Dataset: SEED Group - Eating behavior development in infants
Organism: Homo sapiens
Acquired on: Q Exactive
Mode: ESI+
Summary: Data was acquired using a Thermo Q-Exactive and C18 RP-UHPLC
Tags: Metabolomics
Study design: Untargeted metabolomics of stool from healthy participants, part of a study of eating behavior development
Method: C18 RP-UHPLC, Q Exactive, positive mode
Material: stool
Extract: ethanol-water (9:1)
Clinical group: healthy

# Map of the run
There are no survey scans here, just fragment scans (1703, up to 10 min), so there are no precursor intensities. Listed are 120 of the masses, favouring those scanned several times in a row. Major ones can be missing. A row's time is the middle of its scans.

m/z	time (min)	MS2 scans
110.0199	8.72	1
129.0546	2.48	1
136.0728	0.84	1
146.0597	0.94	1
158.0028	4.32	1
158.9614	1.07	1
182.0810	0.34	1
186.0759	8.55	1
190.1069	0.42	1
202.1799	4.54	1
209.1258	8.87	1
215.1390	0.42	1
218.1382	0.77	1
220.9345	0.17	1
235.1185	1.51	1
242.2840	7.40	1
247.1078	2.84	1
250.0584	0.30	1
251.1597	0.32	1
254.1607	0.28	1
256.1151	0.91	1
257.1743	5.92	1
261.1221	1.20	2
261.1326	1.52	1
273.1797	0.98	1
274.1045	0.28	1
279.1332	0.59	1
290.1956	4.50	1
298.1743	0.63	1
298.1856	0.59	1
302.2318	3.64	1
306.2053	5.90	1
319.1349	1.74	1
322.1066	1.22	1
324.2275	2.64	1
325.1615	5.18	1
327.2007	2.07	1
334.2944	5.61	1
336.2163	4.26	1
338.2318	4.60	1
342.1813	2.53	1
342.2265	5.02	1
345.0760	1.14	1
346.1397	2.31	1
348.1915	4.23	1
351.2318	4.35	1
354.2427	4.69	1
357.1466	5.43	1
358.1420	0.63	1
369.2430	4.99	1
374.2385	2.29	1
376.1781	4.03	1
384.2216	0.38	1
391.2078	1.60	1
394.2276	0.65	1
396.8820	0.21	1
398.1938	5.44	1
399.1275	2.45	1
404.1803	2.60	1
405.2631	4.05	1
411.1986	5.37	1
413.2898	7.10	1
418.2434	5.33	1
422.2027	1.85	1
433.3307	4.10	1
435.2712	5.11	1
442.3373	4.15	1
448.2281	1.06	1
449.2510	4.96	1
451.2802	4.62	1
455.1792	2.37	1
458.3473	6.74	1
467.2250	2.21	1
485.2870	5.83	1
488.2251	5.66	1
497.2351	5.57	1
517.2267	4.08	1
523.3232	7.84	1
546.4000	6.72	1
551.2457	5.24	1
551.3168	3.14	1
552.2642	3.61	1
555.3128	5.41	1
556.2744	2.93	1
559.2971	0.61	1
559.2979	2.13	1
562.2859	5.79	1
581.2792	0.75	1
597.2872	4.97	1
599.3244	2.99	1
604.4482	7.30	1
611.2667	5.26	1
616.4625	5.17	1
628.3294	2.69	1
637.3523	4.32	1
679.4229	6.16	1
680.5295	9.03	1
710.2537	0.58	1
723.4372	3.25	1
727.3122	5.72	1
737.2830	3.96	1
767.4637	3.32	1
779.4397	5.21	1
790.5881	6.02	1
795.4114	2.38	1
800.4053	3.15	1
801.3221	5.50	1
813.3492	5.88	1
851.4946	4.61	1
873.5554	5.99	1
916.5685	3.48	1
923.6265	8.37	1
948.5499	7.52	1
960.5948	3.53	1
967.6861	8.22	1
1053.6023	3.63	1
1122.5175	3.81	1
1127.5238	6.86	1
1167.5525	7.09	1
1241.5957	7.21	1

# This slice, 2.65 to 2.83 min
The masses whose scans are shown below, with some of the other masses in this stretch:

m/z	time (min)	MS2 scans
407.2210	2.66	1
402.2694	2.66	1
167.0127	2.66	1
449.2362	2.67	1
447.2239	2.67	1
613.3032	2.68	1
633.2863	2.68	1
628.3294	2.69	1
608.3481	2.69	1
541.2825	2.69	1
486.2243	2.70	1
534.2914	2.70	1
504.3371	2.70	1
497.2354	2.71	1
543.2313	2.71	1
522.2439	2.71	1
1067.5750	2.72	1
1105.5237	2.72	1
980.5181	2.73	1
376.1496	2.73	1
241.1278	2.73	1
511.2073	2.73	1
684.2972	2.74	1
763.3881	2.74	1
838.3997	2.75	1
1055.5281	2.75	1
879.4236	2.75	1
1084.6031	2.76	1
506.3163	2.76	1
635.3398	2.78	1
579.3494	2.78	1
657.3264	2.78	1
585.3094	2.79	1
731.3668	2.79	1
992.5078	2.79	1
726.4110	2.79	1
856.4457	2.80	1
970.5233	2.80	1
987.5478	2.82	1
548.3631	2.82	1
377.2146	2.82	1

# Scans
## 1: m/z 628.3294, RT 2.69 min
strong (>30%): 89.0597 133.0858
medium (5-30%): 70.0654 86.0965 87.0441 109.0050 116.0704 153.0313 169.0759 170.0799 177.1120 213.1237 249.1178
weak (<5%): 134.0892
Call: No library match. Formula: undetermined. Small ions: 116.0704 C5H10NO2+, 89.0597 C4H9O2+, 87.0441 C4H7O2+, 86.0965 C5H12N+, 70.0654 C4H8N+.

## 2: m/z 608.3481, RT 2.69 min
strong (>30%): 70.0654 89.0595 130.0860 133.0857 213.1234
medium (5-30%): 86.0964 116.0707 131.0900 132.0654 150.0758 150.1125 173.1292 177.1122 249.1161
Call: Composition C25H54NO15+; not identified further. Likely class: Organooxygen compounds. A better scan would help confirm this.
Peak assignments: 89.0595 C4H9O2+; 150.0758 C5H12NO4+; 150.1125 C6H16NO3+; 177.1122 C8H17O4+

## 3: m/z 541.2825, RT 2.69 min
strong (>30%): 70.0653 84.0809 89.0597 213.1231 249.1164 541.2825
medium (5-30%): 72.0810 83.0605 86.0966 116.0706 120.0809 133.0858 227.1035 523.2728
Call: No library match. Formula: undetermined. Neutral losses: H2O to 523.2728. Small ions: 120.0809 C8H10N+, 116.0706 C5H10NO2+, 89.0597 C4H9O2+, 86.0966 C5H12N+, 84.0809 C5H10N+, 83.0605 C4H7N2+, 72.0810 C4H10N+, 70.0653 C4H8N+.

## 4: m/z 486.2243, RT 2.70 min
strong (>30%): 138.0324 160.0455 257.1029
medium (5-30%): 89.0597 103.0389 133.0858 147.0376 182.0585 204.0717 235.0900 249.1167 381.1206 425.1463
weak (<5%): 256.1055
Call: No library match. Formula: undetermined. Small ions: 103.0389 C4H7O3+, 89.0597 C4H9O2+.

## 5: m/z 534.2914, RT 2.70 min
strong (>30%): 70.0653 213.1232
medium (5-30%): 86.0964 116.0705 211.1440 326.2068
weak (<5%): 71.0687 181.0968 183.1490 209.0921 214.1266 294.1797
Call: Likely formula C26H39N5O7 ([M+H]+, ion C26H40N5O7+).
Peak assignments: 70.0653 C4H8N+; 86.0964 C5H12N+; 116.0705 C5H10NO2+; 183.1490 C10H19N2O+; 211.1440 C11H19N2O2+; 213.1232 C10H17N2O3+; 326.2068 C16H28N3O4+

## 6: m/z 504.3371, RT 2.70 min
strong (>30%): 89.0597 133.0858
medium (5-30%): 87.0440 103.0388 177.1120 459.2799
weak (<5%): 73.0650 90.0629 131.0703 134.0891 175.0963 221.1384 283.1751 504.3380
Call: [M+NH4]+ of C22H46O11; best candidate, uncertain: CCOCCOCCOCCOCCOCCOCCOCCOCCOCCOCCO.
Structure candidates for C22H46O11 [M+NH4]+, most likely first: CCOCCOCCOCCOCCOCCOCCOCCOCCOCCOCCO, p=0.64; OCCOCCOCCOCCOCCCCOCCOCCOCCOCCOCCO, p=0.03; not listed, p=0.33
Peak assignments: 87.0440 C4H7O2+; 89.0597 C4H9O2+; 103.0388 C4H7O3+; 177.1120 C8H17O4+; 459.2799 C20H43O11+ loss of C2H7N; 504.3380 C22H50NO11+ precursor

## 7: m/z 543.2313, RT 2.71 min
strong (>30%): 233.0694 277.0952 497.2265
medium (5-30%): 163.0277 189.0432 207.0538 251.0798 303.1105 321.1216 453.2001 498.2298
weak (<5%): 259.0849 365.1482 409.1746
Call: Ion formula probably C26H36N2NaO9+. This ion alone may not settle the call.
Peak assignments: 189.0432 C11H6N2Na+; 233.0694 C13H10N2NaO+; 251.0798 C13H12N2NaO2+; 259.0849 C15H12N2NaO+; 277.0952 C15H14N2NaO2+; 303.1105 C17H16N2NaO2+; 321.1216 C17H18N2NaO3+; 365.1482 C19H22N2NaO4+ loss of C7H14O5; 497.2265 C25H34N2NaO7+ loss of CH2O2

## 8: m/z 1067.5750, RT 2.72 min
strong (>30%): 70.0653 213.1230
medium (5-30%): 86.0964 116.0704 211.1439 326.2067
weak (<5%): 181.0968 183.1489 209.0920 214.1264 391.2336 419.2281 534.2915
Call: Elutes with scan 5, and the two masses fit one molecule, C26H39N5O7, as [M+H]+ there and [2M+H]+ here. The ion is then C52H79N10O14+.
Peak assignments: 70.0653 C4H8N+; 86.0964 C5H12N+; 116.0704 C5H10NO2+; 183.1489 C10H19N2O+; 211.1439 C11H19N2O2+; 213.1230 C10H17N2O3+; 326.2067 C16H28N3O4+

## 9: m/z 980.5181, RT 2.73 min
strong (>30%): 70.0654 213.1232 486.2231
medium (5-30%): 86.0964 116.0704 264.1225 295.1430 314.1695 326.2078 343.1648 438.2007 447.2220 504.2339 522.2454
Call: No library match. Formula: undetermined. Small ions: 116.0704 C5H10NO2+, 86.0964 C5H12N+, 70.0654 C4H8N+.

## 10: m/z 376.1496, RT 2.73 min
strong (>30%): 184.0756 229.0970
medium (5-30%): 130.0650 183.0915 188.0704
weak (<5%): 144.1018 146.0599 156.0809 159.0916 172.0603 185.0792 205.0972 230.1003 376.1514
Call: Formula only (level 4): C18H21N3O6, [M+H]+.
Peak assignments: 130.0650 C9H8N+; 144.1018 C7H14NO2+; 146.0599 C9H8NO+; 183.0915 C12H11N2+ loss of C6H11NO6; 184.0756 C12H10NO+ loss of C6H12N2O5; 188.0704 C11H10NO2+ loss of C7H12N2O4; 229.0970 C13H13N2O2+ loss of C5H9NO4; 376.1514 C18H22N3O6+ precursor

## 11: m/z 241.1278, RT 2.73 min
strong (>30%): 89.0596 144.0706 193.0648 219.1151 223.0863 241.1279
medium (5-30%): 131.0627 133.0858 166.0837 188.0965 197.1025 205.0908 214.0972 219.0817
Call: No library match. Formula: undetermined. Small ions: 89.0596 C4H9O2+.

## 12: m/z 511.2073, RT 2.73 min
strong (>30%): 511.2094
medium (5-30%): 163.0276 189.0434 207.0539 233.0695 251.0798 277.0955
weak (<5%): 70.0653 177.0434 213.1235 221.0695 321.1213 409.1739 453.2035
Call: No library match. Formula: undetermined. Small ions: 70.0653 C4H8N+.

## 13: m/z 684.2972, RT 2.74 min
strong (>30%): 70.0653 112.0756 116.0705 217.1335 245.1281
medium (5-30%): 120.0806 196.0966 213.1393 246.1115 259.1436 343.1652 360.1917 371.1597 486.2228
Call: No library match. Formula candidates: C31H46N3O14+ 0.25. Neutral losses: C12H20O10 to 360.1917. Small ions: 120.0806 C8H10N+, 116.0705 C5H10NO2+, 112.0756 C6H10NO+, 70.0653 C4H8N+.

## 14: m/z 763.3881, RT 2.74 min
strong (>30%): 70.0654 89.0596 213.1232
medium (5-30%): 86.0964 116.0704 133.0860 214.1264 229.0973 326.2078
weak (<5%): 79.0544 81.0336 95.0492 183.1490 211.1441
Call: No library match. Formula: undetermined. Small ions: 116.0704 C5H10NO2+, 89.0596 C4H9O2+, 86.0964 C5H12N+, 70.0654 C4H8N+.

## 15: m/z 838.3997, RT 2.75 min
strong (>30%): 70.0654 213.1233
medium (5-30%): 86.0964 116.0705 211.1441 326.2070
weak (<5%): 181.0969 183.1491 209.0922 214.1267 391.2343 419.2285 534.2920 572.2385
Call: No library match. Formula: undetermined. Small ions: 116.0705 C5H10NO2+, 86.0964 C5H12N+, 70.0654 C4H8N+.

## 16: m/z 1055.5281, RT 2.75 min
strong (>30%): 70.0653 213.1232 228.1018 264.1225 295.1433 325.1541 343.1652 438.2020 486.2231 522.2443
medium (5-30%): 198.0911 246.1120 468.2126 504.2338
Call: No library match. Formula: undetermined. Small ions: 70.0653 C4H8N+.

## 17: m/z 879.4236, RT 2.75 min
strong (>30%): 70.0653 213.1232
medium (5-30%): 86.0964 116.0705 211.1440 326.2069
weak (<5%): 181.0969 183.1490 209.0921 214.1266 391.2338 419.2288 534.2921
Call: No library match. Formula: undetermined. Small ions: 116.0705 C5H10NO2+, 86.0964 C5H12N+, 70.0653 C4H8N+.

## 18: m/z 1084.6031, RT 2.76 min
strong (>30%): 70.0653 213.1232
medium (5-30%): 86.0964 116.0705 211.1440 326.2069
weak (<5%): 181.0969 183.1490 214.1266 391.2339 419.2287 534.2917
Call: Elutes with scan 5, and together they fit one molecule, C26H39N5O7, as [M+H]+ there and [2M+NH4]+ here. The ion is then C52H82N11O14+.
Peak assignments: 70.0653 C4H8N+; 86.0964 C5H12N+; 116.0705 C5H10NO2+; 183.1490 C10H19N2O+; 211.1440 C11H19N2O2+; 213.1232 C10H17N2O3+; 326.2069 C16H28N3O4+

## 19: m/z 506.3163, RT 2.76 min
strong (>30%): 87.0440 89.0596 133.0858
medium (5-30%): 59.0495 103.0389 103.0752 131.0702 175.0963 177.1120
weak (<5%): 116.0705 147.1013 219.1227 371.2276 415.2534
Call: Likely formula C21H44O12 ([M+NH4]+, ion C21H48NO12+).
Peak assignments: 59.0495 C3H7O+; 87.0440 C4H7O2+; 89.0596 C4H9O2+; 103.0389 C4H7O3+; 103.0752 C5H11O2+; 131.0702 C6H11O3+; 175.0963 C8H15O4+; 177.1120 C8H17O4+; 415.2534 C18H39O10+ loss of C3H9NO2

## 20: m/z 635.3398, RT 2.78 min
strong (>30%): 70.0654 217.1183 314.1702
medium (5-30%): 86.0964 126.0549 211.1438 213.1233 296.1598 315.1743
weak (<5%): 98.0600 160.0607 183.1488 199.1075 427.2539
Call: Likely formula C30H46N6O9 ([M+H]+, ion C30H47N6O9+).
Structure candidates for C30H46N6O9 [M+H]+, most likely first: CC(C)CC(NC(=O)C1CCCN1C(=O)C1CCC(=O)N1)C(=O)N1CCCC1C(=O)N1CCCC1C(=O)NC(C(=O)O)C(C)O (in silico), p=0.12; not listed, p=0.88
Peak assignments: 70.0654 C4H8N+; 86.0964 C5H12N+; 98.0600 C5H8NO+; 126.0549 C6H8NO2+; 183.1488 C10H19N2O+; 211.1438 C11H19N2O2+; 213.1233 C10H17N2O3+; 217.1183 C9H17N2O4+; 296.1598 C14H22N3O4+; 314.1702 C14H24N3O5+

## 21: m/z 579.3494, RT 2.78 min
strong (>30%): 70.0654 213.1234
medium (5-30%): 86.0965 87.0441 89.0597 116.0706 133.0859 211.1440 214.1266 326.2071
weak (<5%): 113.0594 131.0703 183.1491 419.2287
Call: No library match. Formula: undetermined. Small ions: 116.0706 C5H10NO2+, 89.0597 C4H9O2+, 87.0441 C4H7O2+, 86.0965 C5H12N+, 70.0654 C4H8N+.

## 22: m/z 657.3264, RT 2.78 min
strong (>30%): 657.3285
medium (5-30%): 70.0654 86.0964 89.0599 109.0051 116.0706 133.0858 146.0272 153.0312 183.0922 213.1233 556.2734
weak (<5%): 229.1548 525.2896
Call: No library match. Formula: undetermined. Small ions: 116.0706 C5H10NO2+, 89.0599 C4H9O2+, 86.0964 C5H12N+, 70.0654 C4H8N+.

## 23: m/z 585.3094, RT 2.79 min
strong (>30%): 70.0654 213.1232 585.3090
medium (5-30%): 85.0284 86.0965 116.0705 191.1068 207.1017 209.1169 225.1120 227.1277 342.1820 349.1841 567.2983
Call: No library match. Formula: undetermined. Neutral losses: H2O to 567.2983. Small ions: 116.0705 C5H10NO2+, 86.0965 C5H12N+, 85.0284 C4H5O2+, 70.0654 C4H8N+.

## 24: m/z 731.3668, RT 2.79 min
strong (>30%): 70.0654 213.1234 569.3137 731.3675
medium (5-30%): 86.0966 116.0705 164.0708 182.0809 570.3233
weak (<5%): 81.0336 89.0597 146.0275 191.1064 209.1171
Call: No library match. Formula: undetermined. Neutral losses: C6H10O5 to 569.3137. Small ions: 116.0705 C5H10NO2+, 89.0597 C4H9O2+, 86.0966 C5H12N+, 81.0336 C5H5O+, 70.0654 C4H8N+.

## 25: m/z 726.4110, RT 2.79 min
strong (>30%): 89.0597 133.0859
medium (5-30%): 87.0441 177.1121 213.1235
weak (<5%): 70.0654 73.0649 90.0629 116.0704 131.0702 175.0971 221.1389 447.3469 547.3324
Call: Likely formula C30H60O18 ([M+NH4]+, ion C30H64NO18+).
Structure candidates for C30H60O18 [M+NH4]+, most likely first: OCCOCCOCCOCCOCCOCCOCCOCCOCCOCCOCCOCCOC1OC(CO)C(O)C(O)C1O (in silico), p=0.18; not listed, p=0.82
Peak assignments: 87.0441 C4H7O2+; 89.0597 C4H9O2+; 177.1121 C8H17O4+; 547.3324 C24H51O13+ loss of C6H13NO5

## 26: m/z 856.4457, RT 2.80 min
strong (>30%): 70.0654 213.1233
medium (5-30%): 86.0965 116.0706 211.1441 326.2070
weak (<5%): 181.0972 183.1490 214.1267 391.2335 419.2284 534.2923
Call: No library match. Formula: undetermined. Small ions: 116.0706 C5H10NO2+, 86.0965 C5H12N+, 70.0654 C4H8N+.

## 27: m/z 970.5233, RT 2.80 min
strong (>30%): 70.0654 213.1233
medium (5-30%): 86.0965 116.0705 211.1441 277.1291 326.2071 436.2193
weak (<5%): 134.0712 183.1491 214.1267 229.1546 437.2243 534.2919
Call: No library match. Formula: undetermined. Small ions: 116.0705 C5H10NO2+, 86.0965 C5H12N+, 70.0654 C4H8N+.

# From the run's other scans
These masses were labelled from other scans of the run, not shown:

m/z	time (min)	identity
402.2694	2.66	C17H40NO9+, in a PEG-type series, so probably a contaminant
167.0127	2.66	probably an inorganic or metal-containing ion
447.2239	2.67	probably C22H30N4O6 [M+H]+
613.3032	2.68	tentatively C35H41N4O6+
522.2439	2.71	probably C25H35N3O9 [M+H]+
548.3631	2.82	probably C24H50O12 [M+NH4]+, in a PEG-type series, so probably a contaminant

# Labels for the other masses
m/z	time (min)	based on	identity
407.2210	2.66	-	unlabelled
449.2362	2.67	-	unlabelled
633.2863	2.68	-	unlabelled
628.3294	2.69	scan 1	unlabelled
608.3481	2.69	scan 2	probably C25H54NO15+
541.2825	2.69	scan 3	unlabelled
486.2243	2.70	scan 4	unlabelled
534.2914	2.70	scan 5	probably C26H39N5O7 [M+H]+
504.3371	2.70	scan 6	tentatively CCOCCOCCOCCOCCOCCOCCOCCOCCOCCOCCO, C22H46O11 [M+NH4]+, usually a lab contaminant
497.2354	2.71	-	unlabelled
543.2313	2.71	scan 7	tentatively C26H36N2NaO9+
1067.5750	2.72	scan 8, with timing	probably [2M+H]+ of the molecule that gives 534.2914 (C26H39N5O7)
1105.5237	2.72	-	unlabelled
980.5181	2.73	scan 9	unlabelled
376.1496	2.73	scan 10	probably C18H21N3O6 [M+H]+
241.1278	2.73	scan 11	unlabelled
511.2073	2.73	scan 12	unlabelled
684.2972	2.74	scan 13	unlabelled
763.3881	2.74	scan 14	unlabelled
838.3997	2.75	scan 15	unlabelled
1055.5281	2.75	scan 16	unlabelled
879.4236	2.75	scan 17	unlabelled
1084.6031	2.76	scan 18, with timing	probably [2M+NH4]+ of the molecule that gives 534.2914 (C26H39N5O7)
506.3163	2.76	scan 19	probably C21H44O12 [M+NH4]+
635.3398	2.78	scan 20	probably C30H46N6O9 [M+H]+
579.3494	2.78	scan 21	unlabelled
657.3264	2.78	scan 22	unlabelled
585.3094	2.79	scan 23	unlabelled
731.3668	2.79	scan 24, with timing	probably [M+Na]+ of the molecule that gives 726.4110 (C30H60O18)
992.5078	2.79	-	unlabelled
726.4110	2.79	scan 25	probably C30H60O18 [M+NH4]+
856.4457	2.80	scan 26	unlabelled
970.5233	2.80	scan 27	unlabelled
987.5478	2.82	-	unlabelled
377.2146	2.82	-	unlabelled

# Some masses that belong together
- At 2.70 min, 3 masses probably come from one molecule, C26H39N5O7: 534.2914 [M+H]+, 1067.5750 [2M+H]+ and 1084.6031 [2M+NH4]+.
- At 2.79 min, 2 masses probably come from one molecule, C30H60O18: 726.4110 [M+NH4]+ and 731.3668 [M+Na]+.